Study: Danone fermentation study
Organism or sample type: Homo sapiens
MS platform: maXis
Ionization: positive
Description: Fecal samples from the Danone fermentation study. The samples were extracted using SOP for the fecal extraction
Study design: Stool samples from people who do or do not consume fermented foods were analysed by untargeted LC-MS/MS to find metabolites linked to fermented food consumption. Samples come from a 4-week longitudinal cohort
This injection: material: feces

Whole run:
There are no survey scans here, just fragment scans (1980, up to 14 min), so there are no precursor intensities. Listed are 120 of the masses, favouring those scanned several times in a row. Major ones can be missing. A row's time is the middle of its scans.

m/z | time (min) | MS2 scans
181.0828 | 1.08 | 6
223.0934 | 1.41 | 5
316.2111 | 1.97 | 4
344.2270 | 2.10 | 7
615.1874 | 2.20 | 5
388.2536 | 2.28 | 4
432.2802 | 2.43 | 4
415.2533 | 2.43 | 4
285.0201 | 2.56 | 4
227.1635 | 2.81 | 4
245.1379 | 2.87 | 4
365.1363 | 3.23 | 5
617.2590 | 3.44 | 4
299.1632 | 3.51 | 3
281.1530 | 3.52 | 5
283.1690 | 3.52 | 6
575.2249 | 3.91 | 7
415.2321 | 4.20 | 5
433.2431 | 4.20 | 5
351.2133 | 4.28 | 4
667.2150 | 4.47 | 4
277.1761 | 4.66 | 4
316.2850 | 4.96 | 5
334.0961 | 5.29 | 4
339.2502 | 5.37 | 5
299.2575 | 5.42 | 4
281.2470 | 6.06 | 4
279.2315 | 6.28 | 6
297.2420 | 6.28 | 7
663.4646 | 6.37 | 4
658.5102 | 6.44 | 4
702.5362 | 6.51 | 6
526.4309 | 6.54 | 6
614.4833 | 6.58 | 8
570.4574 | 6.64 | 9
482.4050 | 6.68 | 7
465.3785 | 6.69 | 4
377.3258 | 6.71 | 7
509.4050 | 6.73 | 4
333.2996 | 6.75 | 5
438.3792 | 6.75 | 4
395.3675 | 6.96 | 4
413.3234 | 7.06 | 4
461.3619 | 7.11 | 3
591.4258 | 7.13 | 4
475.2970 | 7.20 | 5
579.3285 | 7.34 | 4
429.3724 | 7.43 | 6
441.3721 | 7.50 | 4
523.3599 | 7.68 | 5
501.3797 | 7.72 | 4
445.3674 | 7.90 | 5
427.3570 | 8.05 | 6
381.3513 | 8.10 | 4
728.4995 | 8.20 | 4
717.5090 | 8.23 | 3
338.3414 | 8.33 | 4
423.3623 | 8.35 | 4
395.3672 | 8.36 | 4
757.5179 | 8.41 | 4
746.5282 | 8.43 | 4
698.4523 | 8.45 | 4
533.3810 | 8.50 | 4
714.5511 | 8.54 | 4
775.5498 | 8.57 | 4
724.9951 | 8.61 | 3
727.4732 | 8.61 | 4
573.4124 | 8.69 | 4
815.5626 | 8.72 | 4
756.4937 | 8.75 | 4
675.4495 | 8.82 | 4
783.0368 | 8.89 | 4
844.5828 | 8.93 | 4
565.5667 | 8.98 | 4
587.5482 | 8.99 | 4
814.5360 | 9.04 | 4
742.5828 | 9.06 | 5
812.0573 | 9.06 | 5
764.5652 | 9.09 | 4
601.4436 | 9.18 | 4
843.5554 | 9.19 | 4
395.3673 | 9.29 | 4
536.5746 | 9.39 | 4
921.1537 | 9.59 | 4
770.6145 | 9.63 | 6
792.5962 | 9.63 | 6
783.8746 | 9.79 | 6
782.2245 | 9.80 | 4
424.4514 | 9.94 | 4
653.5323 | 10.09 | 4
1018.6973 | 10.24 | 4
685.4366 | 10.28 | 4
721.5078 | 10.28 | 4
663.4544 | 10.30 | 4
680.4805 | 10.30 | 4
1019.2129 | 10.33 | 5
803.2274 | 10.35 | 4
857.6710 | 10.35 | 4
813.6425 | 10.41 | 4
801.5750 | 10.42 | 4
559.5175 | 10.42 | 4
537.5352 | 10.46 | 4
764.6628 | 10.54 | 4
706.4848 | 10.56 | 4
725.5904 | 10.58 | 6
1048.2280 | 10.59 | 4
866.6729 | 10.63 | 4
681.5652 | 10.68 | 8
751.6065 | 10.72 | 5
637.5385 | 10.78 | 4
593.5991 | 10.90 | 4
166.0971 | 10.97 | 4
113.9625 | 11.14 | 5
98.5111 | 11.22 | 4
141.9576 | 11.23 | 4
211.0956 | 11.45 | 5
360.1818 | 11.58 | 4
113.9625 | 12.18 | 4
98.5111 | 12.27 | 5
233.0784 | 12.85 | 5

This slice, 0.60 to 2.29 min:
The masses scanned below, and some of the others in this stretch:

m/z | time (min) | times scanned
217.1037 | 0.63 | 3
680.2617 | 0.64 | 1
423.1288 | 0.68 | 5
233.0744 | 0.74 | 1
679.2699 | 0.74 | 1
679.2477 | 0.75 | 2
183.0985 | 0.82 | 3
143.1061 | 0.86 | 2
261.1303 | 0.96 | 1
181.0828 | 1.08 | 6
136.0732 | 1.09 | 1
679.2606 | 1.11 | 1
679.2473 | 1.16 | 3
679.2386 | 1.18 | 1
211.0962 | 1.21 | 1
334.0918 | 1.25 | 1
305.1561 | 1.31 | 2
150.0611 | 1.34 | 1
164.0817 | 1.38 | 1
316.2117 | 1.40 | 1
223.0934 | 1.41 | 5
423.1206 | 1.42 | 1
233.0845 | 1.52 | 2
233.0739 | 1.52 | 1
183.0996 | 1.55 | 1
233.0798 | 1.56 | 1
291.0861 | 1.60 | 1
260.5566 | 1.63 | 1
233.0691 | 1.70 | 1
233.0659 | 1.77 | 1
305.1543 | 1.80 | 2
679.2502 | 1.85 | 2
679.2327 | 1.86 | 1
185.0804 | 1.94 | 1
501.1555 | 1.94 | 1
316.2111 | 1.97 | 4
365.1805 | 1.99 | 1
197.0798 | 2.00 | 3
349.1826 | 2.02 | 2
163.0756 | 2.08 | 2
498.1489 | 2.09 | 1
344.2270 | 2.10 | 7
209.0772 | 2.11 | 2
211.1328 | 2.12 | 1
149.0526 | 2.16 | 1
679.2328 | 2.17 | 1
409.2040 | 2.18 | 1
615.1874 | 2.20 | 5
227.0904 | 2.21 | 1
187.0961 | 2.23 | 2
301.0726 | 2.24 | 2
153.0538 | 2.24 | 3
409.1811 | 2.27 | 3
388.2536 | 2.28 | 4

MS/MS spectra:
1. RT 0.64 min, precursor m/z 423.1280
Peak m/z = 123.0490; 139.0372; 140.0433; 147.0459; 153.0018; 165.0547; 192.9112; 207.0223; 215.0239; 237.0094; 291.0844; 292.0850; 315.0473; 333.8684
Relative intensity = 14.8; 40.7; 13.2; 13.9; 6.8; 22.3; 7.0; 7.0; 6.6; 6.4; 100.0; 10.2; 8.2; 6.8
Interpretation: [M+H]+ of C20H22O10; a weak lead is Oc1ccc(C2Oc3cc(OC4OCC(O)C(O)C4O)cc(O)c3CC2O)cc1O or something close to it. (p = 0.58). Likely class: Flavonoids.
Peaks: 165.0547: C9H9O3+ | 291.0844: C15H15O6+
Candidates for C20H22O10 [M+H]+, with the chance of each: Oc1ccc(C2Oc3cc(OC4OCC(O)C(O)C4O)cc(O)c3CC2O)cc1O (0.21) | OCC1OC(Oc2cc(O)c3c(c2)OC(c2ccc(O)c(O)c2)C(O)C3)C(O)C1O (0.08) | OCC1OC(OC2Cc3c(O)cc(O)cc3OC2c2ccc(O)c(O)c2)C(O)C1O (0.04) | Oc1cc(O)c2c(c1)OC(c1ccc(O)c(O)c1)C(OC1OCC(O)C(O)C1O)C2 (0.03) | other (0.64)

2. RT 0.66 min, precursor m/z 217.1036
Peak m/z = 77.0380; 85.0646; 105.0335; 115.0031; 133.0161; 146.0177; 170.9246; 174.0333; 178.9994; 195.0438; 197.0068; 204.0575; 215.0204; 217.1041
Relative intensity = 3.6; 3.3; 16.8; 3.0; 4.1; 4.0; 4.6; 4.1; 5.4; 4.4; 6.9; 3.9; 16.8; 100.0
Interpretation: Fragments with one fitting formula: 77.0380 C6H5+.

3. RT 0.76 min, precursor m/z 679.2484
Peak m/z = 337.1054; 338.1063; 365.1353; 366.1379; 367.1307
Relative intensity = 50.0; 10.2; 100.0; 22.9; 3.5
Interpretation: Unknown.

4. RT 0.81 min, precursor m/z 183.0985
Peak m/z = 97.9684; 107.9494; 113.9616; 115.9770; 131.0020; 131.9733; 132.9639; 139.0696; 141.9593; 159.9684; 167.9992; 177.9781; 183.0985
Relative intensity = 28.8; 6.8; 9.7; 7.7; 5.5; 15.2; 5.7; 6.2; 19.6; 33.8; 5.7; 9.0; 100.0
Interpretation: Reads as inorganic or metal-containing ion. (p = 0.80)

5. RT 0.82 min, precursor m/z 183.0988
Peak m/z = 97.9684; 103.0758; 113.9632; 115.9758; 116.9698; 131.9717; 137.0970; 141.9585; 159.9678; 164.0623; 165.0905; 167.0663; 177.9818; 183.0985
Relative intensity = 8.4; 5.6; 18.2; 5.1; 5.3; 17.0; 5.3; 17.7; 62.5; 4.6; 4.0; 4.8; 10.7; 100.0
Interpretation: Reads as inorganic or metal-containing ion. (p = 0.80)

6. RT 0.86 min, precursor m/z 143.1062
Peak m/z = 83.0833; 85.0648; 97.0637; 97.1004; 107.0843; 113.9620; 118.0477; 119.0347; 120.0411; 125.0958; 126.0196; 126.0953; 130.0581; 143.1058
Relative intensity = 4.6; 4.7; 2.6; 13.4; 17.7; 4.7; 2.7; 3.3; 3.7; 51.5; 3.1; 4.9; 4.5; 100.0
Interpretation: Likely formula C8H14O2 ([M+H]+, ion C8H15O2+). This scan alone may not settle the call. (p = 0.74).
Peaks: 85.0648: C5H9O+ (loss of C3H6O) | 97.0637: C6H9O+ (loss of C2H6O) | 97.1004: C7H13+ (loss of CH2O2) | 125.0958: C8H13O+ (loss of H2O) | 143.1058: C8H15O2+ (precursor)

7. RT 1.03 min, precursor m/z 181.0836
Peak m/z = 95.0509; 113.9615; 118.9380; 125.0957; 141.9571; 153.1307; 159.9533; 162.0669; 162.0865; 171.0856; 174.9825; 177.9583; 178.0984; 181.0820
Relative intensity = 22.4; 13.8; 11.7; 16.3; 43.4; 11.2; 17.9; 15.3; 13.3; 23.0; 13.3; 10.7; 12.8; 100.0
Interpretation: Composition C8H14NaO3+; not identified further. This ion alone may not settle the call. Much of the strong signal is not assigned to this ion.

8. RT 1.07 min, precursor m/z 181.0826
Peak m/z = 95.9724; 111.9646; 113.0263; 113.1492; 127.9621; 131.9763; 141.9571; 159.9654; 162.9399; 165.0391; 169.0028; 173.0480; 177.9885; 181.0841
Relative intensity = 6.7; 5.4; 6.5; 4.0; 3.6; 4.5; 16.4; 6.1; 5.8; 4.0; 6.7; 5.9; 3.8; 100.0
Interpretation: Reads as inorganic or metal-containing ion. This scan alone may not settle the call. (p = 0.71)

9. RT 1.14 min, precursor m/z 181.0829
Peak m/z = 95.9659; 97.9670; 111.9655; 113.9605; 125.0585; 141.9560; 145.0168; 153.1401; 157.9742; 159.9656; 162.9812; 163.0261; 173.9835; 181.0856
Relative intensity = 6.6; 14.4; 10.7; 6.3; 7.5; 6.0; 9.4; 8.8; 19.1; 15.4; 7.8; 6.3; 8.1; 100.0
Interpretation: Reads as inorganic or metal-containing ion. This scan alone may not settle the call. (p = 0.75)

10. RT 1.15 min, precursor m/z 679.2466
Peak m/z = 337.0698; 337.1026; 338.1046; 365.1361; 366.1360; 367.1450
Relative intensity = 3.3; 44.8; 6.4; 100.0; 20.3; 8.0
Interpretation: Best ion formula, uncertain: C35H35N8O5S+. This scan alone may not settle the call. (p = 0.62).
Candidates for C35H34N8O5S [M+H]+, with the chance of each: [C-]#[N+]C(=Cc1cc2c(s1)-c1ccc(N(C)CCOC(=O)NCc3ccc(COc4nc(N)nc5nc[nH]c45)cc3)cc1C2(C)C)C(=O)OC (0.09) | COC(=O)C(C#N)=Cc1cc2c(s1)-c1ccc(N(C)CCOC(=O)NCc3ccc(COc4nc(N)nc5nc[nH]c45)cc3)cc1C2(C)C (0.04) | other (0.87)

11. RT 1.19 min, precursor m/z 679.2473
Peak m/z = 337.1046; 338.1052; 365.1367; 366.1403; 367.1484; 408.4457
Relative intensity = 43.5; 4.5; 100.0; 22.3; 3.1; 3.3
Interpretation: Best ion formula, uncertain: C35H35N8O5S+. This scan alone may not settle the call. (p = 0.68).
Candidates for C35H34N8O5S [M+H]+, with the chance of each: [C-]#[N+]C(=Cc1cc2c(s1)-c1ccc(N(C)CCOC(=O)NCc3ccc(COc4nc(N)nc5nc[nH]c45)cc3)cc1C2(C)C)C(=O)OC (0.10) | COC(=O)C(C#N)=Cc1cc2c(s1)-c1ccc(N(C)CCOC(=O)NCc3ccc(COc4nc(N)nc5nc[nH]c45)cc3)cc1C2(C)C (0.04) | other (0.86)

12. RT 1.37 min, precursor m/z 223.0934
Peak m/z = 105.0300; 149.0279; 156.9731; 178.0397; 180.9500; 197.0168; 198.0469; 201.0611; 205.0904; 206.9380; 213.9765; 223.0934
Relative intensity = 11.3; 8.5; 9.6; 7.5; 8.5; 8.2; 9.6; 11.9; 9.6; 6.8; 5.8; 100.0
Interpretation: Best ion formula, uncertain: C10H16NaO4+. This scan alone may not settle the call.

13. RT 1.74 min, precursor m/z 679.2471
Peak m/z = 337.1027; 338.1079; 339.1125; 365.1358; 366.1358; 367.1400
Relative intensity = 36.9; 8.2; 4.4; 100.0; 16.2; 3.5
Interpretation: Best ion formula, uncertain: C35H35N8O5S+. This scan alone may not settle the call. (p = 0.55).
Candidates for C35H34N8O5S [M+H]+, with the chance of each: [C-]#[N+]C(=Cc1cc2c(s1)-c1ccc(N(C)CCOC(=O)NCc3ccc(COc4nc(N)nc5nc[nH]c45)cc3)cc1C2(C)C)C(=O)OC (0.17) | COC(=O)C(C#N)=Cc1cc2c(s1)-c1ccc(N(C)CCOC(=O)NCc3ccc(COc4nc(N)nc5nc[nH]c45)cc3)cc1C2(C)C (0.08) | other (0.75)

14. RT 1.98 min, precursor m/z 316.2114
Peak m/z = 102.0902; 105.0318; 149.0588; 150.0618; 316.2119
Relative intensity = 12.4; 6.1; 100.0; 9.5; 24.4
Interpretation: Likely formula C16H29NO5 ([M+H]+, ion C16H30NO5+). This scan alone may not settle the call. (p = 0.82).
Peaks: 102.0902: C5H12NO+ | 149.0588: C9H9O2+ | 316.2119: C16H30NO5+ (precursor)
Candidates for C16H29NO5 [M+H]+, with the chance of each: COC(=O)CCC(=O)OCCN1C(C)(C)CC(O)CC1(C)C (0.17) | COC(=O)CCC(=O)OC1CC(C)(C)N(CCO)C(C)(C)C1 (in silico) (0.04) | other (0.79)

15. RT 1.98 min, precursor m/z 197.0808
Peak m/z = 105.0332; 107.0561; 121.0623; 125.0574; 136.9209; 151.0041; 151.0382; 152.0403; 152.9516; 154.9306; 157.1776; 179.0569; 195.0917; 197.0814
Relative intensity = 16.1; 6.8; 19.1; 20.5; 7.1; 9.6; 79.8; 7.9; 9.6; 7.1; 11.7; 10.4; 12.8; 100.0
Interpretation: Likely formula C10H12O4 ([M+H]+, ion C10H13O4+). (p = 0.75).
Peaks: 105.0332: C7H5O+ (loss of C3H8O3) | 151.0382: C8H7O3+ (loss of C2H6O) | 197.0814: C10H13O4+ (precursor)
Candidates for C10H12O4 [M+H]+, with the chance of each: 6-ethoxy-6,8a-dihydro-4aH-pyrano[3,2-b]pyran-2-one, CCOC1C=CC2OC(=O)C=CC2O1 (0.07) | 6-(2-hydroxypropyl)-1,3-benzodioxol-5-ol, CC(O)Cc1cc2c(cc1O)OCO2 (0.03) | other (0.90)

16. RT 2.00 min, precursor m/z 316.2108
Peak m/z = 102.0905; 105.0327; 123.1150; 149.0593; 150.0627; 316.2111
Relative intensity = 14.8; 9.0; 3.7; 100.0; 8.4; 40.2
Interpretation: Likely formula C16H29NO5 ([M+H]+, ion C16H30NO5+). This scan alone may not settle the call. (p = 0.76).
Peaks: 102.0905: C5H12NO+ | 105.0327: C7H5O+ | 149.0593: C9H9O2+ | 316.2111: C16H30NO5+ (precursor)
Candidates for C16H29NO5 [M+H]+, with the chance of each: COC(=O)CCC(=O)OCCN1C(C)(C)CC(O)CC1(C)C (0.15) | COC(=O)CCC(=O)OC1CC(C)(C)N(CCO)C(C)(C)C1 (in silico) (0.04) | other (0.81)

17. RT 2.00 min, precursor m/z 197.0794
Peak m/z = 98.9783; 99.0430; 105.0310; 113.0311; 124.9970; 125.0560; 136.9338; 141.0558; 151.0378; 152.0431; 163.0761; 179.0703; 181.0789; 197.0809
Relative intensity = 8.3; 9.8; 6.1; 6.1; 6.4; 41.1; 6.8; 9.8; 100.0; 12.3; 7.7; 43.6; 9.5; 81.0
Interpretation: Composition C10H13O4+; not identified further. This scan alone may not settle the call.

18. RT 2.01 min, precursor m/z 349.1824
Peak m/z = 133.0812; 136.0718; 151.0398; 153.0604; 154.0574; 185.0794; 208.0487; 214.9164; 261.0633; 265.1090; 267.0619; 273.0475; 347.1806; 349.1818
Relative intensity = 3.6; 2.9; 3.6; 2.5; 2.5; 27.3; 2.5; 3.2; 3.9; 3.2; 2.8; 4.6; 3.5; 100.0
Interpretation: Best ion formula, uncertain: C14H30NaO8+. This ion alone may not settle the call.

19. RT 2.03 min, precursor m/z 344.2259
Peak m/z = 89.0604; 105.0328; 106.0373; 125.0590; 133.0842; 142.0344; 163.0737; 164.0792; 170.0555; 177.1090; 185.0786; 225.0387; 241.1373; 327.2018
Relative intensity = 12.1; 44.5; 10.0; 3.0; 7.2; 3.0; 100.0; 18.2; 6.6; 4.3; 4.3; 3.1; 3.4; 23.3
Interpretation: Best ion formula, uncertain: C14H34NO8+. This scan alone may not settle the call. Much of the strong signal is not assigned to this ion.

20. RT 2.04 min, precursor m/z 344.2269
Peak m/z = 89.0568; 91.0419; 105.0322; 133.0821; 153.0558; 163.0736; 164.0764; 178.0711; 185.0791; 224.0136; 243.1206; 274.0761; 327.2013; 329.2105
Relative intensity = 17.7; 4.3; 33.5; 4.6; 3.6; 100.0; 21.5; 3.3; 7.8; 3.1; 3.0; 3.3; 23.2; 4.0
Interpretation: Best ion formula, uncertain: C14H34NO8+. This scan alone may not settle the call. Much of the strong signal is not assigned to this ion.

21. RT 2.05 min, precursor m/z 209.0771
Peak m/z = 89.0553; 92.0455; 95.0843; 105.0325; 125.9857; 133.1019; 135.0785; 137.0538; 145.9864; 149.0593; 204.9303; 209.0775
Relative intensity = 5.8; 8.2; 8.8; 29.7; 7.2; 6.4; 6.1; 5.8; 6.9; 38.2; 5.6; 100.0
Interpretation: Best ion formula, uncertain: C9H14NaO4+. This scan alone may not settle the call. (p = 0.73).
Peaks: 105.0325: C7H5O+ | 135.0785: C7H12NaO+ (loss of C2H2O3) | 149.0593: C9H9O2+ | 209.0775: C9H14NaO4+ (precursor)

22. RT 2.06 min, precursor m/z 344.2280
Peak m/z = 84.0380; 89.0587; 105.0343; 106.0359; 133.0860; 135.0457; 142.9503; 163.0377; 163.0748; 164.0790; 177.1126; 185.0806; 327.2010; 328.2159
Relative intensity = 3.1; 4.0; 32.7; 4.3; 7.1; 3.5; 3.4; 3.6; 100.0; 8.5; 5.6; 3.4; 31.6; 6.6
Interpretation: Tentatively heptaethylene glycol, OCCOCCOCCOCCOCCOCCOCCO (C14H30O8, [M+NH4]+). This scan alone may not settle the call. (p = 0.52).
Peaks: 105.0343: C7H5O+ | 133.0860: C6H13O3+ | 163.0748: C10H11O2+ | 177.1126: C8H17O4+ | 327.2010: C14H31O8+ (loss of NH3)
Candidates for C14H30O8 [M+NH4]+, with the chance of each: heptaethylene glycol, OCCOCCOCCOCCOCCOCCOCCO (0.52) | other (0.48)

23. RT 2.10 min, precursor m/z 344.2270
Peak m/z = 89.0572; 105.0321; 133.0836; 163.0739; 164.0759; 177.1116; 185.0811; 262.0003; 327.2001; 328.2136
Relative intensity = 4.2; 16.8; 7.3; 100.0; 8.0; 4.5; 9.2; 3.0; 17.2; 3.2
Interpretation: Best ion formula, uncertain: C14H34NO8+. This scan alone may not settle the call.

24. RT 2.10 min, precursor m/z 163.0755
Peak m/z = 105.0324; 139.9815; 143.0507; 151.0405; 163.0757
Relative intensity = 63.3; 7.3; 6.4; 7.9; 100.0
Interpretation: Best ion formula, uncertain: C10H11O2+. (p = 0.64).
Peaks: 105.0324: C7H5O+ (loss of C3H6O) | 163.0757: C10H11O2+ (precursor)

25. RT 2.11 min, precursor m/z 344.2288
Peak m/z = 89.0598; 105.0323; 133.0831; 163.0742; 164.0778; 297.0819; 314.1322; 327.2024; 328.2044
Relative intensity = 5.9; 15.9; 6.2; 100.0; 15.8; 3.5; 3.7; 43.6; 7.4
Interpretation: Tentatively heptaethylene glycol, OCCOCCOCCOCCOCCOCCOCCO (C14H30O8, [M+NH4]+). This scan alone may not settle the call. (p = 0.52).
Peaks: 89.0598: C4H9O2+ | 163.0742: C10H11O2+ | 327.2024: C14H31O8+ (loss of NH3)
Candidates for C14H30O8 [M+NH4]+, with the chance of each: heptaethylene glycol, OCCOCCOCCOCCOCCOCCOCCO (0.52) | other (0.48)

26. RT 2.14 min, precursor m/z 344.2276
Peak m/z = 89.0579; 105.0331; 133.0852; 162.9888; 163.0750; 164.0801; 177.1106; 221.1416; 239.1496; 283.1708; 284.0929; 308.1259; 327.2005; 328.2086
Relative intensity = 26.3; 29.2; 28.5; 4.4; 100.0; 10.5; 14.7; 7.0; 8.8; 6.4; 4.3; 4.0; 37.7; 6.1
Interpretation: Tentatively heptaethylene glycol, OCCOCCOCCOCCOCCOCCOCCO (C14H30O8, [M+NH4]+). This scan alone may not settle the call. (p = 0.52).
Peaks: 105.0331: C7H5O+ | 133.0852: C6H13O3+ | 163.0750: C10H11O2+ | 239.1496: C10H23O6+ | 327.2005: C14H31O8+ (loss of NH3)
Candidates for C14H30O8 [M+NH4]+, with the chance of each: heptaethylene glycol, OCCOCCOCCOCCOCCOCCOCCO (0.52) | other (0.48)

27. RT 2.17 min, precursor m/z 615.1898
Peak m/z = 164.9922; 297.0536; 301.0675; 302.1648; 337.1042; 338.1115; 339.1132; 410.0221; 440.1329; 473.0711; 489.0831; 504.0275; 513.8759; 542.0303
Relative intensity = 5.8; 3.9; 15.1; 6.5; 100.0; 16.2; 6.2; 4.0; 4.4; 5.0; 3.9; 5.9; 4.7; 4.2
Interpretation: No annotation.

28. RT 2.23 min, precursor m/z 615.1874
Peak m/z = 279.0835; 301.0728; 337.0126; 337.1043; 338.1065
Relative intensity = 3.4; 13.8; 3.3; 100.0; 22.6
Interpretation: Candidate ion formulas, none certain: C22H35N2O18+, score 0.10.

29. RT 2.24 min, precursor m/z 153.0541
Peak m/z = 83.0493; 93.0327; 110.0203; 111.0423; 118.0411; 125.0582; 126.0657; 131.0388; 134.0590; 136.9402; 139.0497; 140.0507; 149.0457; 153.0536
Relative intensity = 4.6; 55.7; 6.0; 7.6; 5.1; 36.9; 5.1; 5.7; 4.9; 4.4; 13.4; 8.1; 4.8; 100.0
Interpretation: Likely formula C8H8O3 ([M+H]+, ion C8H9O3+).

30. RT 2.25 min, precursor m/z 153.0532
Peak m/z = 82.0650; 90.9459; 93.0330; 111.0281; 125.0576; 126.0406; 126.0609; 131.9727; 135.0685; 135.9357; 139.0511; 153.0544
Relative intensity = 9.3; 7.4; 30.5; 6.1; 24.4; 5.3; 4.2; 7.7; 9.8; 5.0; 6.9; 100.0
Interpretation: Neutral losses: CO to 125.0576, C2H4O2 to 93.0330.

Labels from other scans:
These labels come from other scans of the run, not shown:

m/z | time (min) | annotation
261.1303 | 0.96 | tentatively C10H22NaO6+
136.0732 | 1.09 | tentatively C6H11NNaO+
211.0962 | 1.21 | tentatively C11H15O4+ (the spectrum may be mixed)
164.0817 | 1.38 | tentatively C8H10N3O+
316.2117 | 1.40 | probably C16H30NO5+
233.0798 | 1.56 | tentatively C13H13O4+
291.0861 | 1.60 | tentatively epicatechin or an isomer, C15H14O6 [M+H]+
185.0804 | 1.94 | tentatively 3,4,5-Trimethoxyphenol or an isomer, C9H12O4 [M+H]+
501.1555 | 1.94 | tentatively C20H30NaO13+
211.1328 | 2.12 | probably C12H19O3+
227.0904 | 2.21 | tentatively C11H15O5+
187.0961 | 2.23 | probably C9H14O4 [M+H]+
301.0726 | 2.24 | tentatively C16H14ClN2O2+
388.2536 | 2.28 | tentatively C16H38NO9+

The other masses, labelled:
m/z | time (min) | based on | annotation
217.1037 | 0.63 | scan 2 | unknown
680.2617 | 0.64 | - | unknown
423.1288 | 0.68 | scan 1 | tentatively Oc1ccc(C2Oc3cc(OC4OCC(O)C(O)C4O)cc(O)c3CC2O)cc1O or an isomer, C20H22O10 [M+H]+
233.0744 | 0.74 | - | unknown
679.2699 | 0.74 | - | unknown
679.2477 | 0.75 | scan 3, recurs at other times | unknown (perhaps background, or a peak's tail)
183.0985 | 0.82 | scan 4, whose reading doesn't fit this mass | unknown
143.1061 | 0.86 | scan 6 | probably C8H14O2 [M+H]+
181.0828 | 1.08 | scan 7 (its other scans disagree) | probably C8H14NaO3+ (the spectrum may be mixed)
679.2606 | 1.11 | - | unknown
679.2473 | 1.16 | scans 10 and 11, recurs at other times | tentatively C35H35N8O5S+ (perhaps background, or a peak's tail)
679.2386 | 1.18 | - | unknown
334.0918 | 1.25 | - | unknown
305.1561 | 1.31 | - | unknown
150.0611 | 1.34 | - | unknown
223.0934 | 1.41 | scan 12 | tentatively C10H16NaO4+
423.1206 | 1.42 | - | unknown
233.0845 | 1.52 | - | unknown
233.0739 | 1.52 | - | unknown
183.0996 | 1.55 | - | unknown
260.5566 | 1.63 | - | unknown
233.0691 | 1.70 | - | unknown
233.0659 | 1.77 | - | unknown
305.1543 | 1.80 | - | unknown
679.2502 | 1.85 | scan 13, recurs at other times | tentatively C35H35N8O5S+ (perhaps background, or a peak's tail)
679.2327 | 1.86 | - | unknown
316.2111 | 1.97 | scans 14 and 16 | probably C16H29NO5 [M+H]+
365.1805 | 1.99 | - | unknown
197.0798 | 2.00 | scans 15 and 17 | probably C10H12O4 [M+H]+
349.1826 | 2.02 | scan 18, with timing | probably [M+Na]+ of the molecule that gives 344.2270 (tentatively heptaethylene glycol), usually a lab contaminant
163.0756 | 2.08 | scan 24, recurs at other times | tentatively C10H11O2+ (perhaps background, or a peak's tail)
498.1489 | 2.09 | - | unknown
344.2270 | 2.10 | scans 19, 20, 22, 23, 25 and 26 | tentatively heptaethylene glycol, C14H30O8 [M+NH4]+, usually a lab contaminant
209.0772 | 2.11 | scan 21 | tentatively C9H14NaO4+
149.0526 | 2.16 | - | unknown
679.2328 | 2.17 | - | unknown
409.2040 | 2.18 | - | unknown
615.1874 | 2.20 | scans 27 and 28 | unknown
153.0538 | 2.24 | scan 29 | probably C8H8O3 [M+H]+
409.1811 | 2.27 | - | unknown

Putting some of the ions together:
- At 2.10 min, 2 masses probably come from one molecule, tentatively heptaethylene glycol (C14H30O8), usually a lab contaminant: 344.2270 [M+NH4]+ and 349.1826 [M+Na]+.